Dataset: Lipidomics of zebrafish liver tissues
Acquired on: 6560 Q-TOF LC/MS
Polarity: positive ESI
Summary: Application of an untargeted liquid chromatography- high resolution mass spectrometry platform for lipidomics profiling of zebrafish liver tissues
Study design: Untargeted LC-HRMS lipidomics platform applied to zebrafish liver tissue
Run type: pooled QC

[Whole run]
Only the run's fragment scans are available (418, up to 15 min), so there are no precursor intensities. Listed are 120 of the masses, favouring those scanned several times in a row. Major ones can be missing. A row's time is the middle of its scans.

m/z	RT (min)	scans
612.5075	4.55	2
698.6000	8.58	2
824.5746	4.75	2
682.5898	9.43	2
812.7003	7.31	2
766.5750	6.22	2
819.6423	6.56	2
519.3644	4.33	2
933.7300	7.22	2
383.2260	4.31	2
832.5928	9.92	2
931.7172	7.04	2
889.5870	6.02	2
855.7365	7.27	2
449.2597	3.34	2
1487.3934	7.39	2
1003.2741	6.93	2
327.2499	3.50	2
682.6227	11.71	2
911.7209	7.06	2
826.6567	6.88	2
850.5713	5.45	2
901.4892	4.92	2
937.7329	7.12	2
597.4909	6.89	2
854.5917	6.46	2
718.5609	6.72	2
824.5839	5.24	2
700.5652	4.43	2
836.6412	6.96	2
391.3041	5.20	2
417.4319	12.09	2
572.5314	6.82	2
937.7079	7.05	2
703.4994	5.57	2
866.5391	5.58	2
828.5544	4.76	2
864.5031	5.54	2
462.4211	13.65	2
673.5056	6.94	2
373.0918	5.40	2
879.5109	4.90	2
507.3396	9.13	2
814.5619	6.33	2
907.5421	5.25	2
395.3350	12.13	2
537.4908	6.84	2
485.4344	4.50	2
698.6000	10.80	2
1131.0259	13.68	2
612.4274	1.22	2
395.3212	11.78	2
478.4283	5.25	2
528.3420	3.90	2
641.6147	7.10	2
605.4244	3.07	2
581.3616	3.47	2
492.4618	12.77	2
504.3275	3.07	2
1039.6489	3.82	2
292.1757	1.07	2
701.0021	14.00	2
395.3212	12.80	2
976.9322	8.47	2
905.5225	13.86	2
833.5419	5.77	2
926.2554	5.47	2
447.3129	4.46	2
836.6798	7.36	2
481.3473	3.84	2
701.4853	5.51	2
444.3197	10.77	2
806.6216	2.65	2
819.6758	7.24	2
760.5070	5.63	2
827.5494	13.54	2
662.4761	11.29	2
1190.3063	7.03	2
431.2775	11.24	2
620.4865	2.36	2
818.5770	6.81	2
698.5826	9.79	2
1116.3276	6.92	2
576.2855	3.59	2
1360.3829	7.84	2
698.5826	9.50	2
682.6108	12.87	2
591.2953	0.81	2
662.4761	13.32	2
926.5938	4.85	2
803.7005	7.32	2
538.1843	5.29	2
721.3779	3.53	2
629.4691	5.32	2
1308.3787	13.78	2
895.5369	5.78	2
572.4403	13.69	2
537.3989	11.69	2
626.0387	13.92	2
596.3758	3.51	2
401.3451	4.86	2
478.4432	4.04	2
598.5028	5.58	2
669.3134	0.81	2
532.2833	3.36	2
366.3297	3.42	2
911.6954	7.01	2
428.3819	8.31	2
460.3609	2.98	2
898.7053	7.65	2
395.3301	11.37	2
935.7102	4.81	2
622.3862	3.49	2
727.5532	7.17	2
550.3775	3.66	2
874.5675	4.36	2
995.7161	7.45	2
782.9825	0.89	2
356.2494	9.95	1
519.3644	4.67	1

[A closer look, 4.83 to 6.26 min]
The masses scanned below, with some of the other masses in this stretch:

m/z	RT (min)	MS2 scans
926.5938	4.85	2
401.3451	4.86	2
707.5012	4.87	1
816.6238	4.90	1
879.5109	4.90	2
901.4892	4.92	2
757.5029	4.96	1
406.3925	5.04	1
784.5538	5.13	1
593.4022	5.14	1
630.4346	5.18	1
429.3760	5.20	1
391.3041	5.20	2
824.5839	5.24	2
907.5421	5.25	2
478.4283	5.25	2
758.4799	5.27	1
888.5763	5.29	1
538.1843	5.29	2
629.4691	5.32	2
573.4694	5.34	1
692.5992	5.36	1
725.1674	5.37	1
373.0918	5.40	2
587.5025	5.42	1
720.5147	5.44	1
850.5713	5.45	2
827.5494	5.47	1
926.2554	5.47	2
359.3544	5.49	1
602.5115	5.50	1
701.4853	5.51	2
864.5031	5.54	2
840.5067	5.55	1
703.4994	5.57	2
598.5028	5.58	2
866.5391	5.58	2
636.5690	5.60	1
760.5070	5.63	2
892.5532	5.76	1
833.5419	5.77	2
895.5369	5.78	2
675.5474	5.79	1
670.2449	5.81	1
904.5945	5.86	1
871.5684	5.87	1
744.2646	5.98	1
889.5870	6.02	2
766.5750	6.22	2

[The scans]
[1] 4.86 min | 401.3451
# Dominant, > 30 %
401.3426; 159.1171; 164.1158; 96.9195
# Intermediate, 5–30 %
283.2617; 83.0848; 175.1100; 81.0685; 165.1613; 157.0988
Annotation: Tentative composition C27H45O2+.

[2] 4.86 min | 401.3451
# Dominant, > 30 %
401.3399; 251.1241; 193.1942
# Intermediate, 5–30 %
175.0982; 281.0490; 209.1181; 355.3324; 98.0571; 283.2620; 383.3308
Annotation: Tentative composition C27H45O2+.

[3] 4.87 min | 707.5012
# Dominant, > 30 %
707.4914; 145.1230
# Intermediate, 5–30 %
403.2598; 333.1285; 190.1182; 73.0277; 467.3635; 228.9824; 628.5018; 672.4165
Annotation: Fragments with one fitting formula: 145.1230 C8H17O2+, 73.0277 C3H5O2+.

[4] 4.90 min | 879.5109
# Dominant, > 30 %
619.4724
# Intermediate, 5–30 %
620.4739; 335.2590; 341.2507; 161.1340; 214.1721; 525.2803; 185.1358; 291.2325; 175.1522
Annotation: Likely formula C47H75O13P ([M+H]+, ion C47H76O13P+). Confidence 0.76.
Peak assignments: m/z 214.1721 C16H22+•; m/z 291.2325 C19H31O2+; m/z 335.2590 C21H35O3+; m/z 525.2803 C24H46O10P+

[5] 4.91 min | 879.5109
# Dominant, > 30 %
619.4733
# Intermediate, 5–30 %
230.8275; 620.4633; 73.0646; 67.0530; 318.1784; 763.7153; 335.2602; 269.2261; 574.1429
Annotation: Probably PI 38:8, C47H75O13P, as [M+H]+. Confidence 0.74.
Peak assignments: m/z 73.0646 C4H9O+; m/z 269.2261 C20H29+; m/z 620.4633 C37H64O7+•

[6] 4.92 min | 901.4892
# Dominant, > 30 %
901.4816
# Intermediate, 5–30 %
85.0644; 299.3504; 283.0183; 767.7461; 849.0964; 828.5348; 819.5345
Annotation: Appears at about the same time as scan 5, and together they fit one molecule, C47H75O13P, as [M+H]+ there and [M+Na]+ here. The ion is then C47H75NaO13P+.

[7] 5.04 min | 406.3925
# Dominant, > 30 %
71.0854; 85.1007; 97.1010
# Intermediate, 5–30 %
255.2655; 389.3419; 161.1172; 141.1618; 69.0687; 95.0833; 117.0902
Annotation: Fragments with one fitting formula: 97.1010 C7H13+, 85.1007 C6H13+, 71.0854 C5H11+.

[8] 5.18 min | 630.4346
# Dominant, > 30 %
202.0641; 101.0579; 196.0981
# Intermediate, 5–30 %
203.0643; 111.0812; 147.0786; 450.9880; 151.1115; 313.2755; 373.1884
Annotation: Fragments with one fitting formula: 111.0812 C7H11O+.

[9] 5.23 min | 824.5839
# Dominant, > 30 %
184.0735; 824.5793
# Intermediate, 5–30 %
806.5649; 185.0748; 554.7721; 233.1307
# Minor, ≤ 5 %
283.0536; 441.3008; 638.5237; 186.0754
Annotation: Likely formula C46H82NO9P ([M+H]+, ion C46H83NO9P+). Confidence 0.90. Likely class: Glycerophospholipids.
Peak assignments: m/z 184.0735 C5H15NO4P+; m/z 441.3008 C28H41O4+; m/z 806.5649 C46H81NO8P+ loss of H2O; m/z 824.5793 precursor

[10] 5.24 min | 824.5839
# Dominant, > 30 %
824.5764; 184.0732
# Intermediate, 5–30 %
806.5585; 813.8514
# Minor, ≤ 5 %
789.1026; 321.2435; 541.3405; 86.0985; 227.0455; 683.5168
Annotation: Likely formula C46H82NO9P ([M+H]+, ion C46H83NO9P+). Confidence 0.74.
Peak assignments: m/z 184.0732 C5H15NO4P+; m/z 227.0455 C10H12O4P+; m/z 321.2435 C20H33O3+; m/z 824.5764 precursor

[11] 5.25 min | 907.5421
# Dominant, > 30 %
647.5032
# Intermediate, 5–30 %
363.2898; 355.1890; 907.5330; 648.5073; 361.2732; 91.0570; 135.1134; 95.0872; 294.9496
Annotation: Likely formula C49H79O13P ([M+H]+, ion C49H80O13P+). Confidence 0.79. Likely class: Glycerophospholipids.
Peak assignments: m/z 294.9496 C7H4O11P+; m/z 361.2732 C23H37O3+; m/z 363.2898 C23H39O3+; m/z 907.5330 precursor

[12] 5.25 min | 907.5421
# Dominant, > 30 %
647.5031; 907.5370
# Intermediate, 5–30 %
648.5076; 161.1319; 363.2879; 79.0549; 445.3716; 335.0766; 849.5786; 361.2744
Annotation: Probably PI 40:8, C49H79O13P, as [M+H]+. Confidence 0.79.
Peak assignments: m/z 79.0549 C6H7+; m/z 161.1319 C12H17+; m/z 335.0766 C16H15O8+; m/z 361.2744 C23H37O3+; m/z 363.2879 C23H39O3+; m/z 907.5370 precursor

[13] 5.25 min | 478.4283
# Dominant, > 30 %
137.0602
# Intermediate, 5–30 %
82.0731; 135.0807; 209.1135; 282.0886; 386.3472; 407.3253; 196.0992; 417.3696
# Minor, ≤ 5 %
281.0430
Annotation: Candidate ion formulas, none certain: C30H56NO3+, score 0.65. Top candidate: [M+H]+ of C30H55NO3. Assuming C30H56NO3+: assigned product ions: 417.3696 C28H49O2+, 137.0602 C8H9O2+, 135.0807 C9H11O+.

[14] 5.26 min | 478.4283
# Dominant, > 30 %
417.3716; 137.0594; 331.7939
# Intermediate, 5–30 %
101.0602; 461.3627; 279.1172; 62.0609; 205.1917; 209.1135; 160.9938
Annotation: Fragments with one fitting formula: 101.0602 C5H9O2+, 62.0609 C2H8NO+.

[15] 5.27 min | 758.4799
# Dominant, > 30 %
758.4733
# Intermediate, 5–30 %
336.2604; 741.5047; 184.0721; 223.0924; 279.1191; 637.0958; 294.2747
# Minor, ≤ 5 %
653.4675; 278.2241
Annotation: Precursor ion composition C43H69NO8P+; no structure assigned.
Peak assignments: m/z 184.0721 C5H15NO4P+; m/z 653.4675 C41H66O4P+; m/z 758.4733 precursor

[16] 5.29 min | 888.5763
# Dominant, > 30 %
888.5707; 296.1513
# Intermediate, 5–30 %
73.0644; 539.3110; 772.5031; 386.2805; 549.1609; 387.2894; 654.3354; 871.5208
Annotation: Tentative composition C50H81NO10P+. The selected precursor is its M+2 isotope peak. Confidence 0.72.

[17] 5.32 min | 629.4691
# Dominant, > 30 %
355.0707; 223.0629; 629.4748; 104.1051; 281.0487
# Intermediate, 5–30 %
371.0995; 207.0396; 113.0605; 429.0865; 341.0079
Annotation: Fragments with one fitting formula: 113.0605 C6H9O2+.

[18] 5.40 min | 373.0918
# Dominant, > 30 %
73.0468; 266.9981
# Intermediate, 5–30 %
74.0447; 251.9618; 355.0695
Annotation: Likely siloxane background ion. This scan alone may not settle the call. Confidence 0.93.

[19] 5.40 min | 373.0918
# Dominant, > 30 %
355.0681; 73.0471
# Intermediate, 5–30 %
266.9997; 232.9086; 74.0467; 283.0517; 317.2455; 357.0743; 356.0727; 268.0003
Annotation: Likely siloxane background ion. Confidence 0.95.

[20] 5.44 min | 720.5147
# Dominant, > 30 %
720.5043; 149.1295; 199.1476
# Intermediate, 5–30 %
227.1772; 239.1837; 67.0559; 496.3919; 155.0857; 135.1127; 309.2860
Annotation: Fragments with one fitting formula: 155.0857 C12H11+.

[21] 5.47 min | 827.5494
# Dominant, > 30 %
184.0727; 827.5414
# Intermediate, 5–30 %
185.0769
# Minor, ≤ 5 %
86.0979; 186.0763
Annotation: Probably PC 40:10, C48H76NO8P, as [M+H]+. The selected precursor is its M+1 isotope peak. Confidence 0.89.

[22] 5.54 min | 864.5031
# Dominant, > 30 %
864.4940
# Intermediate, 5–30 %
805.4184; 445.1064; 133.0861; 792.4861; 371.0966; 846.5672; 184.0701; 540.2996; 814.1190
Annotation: Losses from the precursor: C3H9N to 805.4184. Fragments with one fitting formula: 133.0861 C6H13O3+. Commonly read as 133.0861 (polyethylene glycol unit), though other structures fit.

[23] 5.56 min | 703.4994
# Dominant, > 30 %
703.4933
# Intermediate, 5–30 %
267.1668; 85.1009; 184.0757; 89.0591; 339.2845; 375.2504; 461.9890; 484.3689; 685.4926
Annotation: Fragments with one fitting formula: 89.0591 C4H9O2+, 85.1009 C6H13+. Commonly read as 89.0591 (polyethylene glycol unit), though other structures fit.

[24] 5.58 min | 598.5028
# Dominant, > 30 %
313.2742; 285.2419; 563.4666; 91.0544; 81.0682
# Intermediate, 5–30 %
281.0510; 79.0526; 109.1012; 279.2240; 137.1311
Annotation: Fragments with one fitting formula: 109.1012 C8H13+, 91.0544 C7H7+. Commonly read as 91.0544 (benzyl or tropylium), though other structures fit.

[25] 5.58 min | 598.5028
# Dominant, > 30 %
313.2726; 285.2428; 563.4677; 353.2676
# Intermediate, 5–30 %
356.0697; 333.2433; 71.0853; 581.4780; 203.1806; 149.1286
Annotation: Fragments with one fitting formula: 71.0853 C5H11+.

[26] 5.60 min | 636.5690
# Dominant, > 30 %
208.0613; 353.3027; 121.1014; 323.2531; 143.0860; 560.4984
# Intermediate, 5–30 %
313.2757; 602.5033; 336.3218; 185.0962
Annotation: Fragments with one fitting formula: 143.0860 C11H11+, 121.1014 C9H13+.

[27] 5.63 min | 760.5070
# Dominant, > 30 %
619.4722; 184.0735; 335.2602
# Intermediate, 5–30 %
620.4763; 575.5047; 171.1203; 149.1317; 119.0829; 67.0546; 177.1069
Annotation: Fragments with one fitting formula: 149.1317 C11H17+, 67.0546 C5H7+.

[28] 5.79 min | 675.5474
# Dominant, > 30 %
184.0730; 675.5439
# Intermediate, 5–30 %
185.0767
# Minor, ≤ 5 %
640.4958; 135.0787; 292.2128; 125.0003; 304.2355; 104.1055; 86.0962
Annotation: Fragments are those of a sphingomyelin. Mass fits SM 32:1;O2, C37H75N2O6P, as [M+H]+.
Peak assignments: m/z 184.0730 C5H15NO4P+; m/z 675.5439 precursor

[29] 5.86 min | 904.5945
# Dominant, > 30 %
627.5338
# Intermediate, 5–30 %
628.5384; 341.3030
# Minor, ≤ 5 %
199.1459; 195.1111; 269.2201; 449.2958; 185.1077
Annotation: Level 3: PI 38:4 | C47H83O13P | [M+NH4]+. Only the total of carbons and double bonds is known.
Peak assignments: m/z 341.3030 C21H41O3+; m/z 627.5338 C41H71O4+

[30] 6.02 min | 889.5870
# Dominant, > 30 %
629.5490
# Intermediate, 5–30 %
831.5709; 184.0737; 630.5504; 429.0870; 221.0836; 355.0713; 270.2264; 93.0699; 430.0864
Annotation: Likely formula C47H85O13P ([M+H]+, ion C47H86O13P+). Confidence 0.95. Likely class: Glycerophospholipids.
Peak assignments: m/z 93.0699 C7H9+; m/z 355.0713 C19H16O5P+; m/z 629.5490 C41H73O4+; m/z 831.5709 C45H84O11P+ loss of C2H2O2

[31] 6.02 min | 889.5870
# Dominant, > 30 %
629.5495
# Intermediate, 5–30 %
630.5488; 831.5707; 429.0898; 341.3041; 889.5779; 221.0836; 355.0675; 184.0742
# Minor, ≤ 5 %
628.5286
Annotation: Likely formula C47H85O13P ([M+H]+, ion C47H86O13P+). Confidence 0.96. Likely class: Glycerophospholipids.
Peak assignments: m/z 341.3041 C21H41O3+; m/z 629.5495 C41H73O4+; m/z 831.5707 C45H84O11P+ loss of C2H2O2; m/z 889.5779 precursor

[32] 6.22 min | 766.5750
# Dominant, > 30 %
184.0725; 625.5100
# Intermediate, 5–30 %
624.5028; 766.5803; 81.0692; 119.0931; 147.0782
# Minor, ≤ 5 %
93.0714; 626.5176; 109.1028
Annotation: Tentative composition C44H81NO7P+. This scan alone may not settle the call. Confidence 0.79.
Peak assignments: m/z 81.0692 C6H9+; m/z 184.0725 C5H15NO4P+; m/z 766.5803 precursor

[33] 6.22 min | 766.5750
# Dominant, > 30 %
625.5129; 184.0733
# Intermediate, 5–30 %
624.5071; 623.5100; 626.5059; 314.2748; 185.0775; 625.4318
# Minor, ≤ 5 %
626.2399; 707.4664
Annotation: Tentative composition C44H81NO7P+. Confidence 0.82.
Peak assignments: m/z 184.0733 C5H15NO4P+

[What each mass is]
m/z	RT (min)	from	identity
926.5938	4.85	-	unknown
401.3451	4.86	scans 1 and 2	tentatively C27H45O2+
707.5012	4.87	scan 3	unknown
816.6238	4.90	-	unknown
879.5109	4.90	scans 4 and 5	likely PI 38:8, C47H75O13P [M+H]+
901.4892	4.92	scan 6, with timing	probably [M+Na]+ of the molecule that gives 879.5109 (likely PI 38:8)
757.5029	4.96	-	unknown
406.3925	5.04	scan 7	unknown
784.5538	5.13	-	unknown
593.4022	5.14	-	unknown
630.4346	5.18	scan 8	unknown
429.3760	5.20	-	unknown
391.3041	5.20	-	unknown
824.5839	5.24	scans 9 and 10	probably C46H82NO9P [M+H]+
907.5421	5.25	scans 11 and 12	likely PI 40:8, C49H79O13P [M+H]+
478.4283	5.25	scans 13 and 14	unknown
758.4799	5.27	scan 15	C43H69NO8P+
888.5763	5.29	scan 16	perhaps an isotope peak of C50H81NO10P+
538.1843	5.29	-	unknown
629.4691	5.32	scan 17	unknown
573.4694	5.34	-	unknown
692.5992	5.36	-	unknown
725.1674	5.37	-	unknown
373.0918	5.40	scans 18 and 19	probably a siloxane background ion
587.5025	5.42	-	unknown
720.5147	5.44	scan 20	unknown
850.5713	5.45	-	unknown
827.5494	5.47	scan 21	perhaps an isotope peak of C48H77NO8P+
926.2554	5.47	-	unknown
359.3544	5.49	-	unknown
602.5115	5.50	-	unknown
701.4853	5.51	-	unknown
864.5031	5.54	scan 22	unknown
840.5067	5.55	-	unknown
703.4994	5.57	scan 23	unknown
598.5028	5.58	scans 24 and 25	unknown
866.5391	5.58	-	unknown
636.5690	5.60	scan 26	unknown
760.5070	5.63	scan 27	unknown
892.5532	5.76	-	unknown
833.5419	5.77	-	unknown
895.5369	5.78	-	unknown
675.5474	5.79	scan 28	SM 32:1;O2, C37H75N2O6P [M+H]+
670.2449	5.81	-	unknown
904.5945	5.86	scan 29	PI 38:4, C47H83O13P [M+NH4]+
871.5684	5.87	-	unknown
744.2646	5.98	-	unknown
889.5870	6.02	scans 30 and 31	probably C47H85O13P [M+H]+
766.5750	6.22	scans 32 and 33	tentatively C44H81NO7P+

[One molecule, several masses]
- At 4.90 min, 2 masses probably come from one molecule, likely PI 38:8 (C47H75O13P): 879.5109 [M+H]+ and 901.4892 [M+Na]+.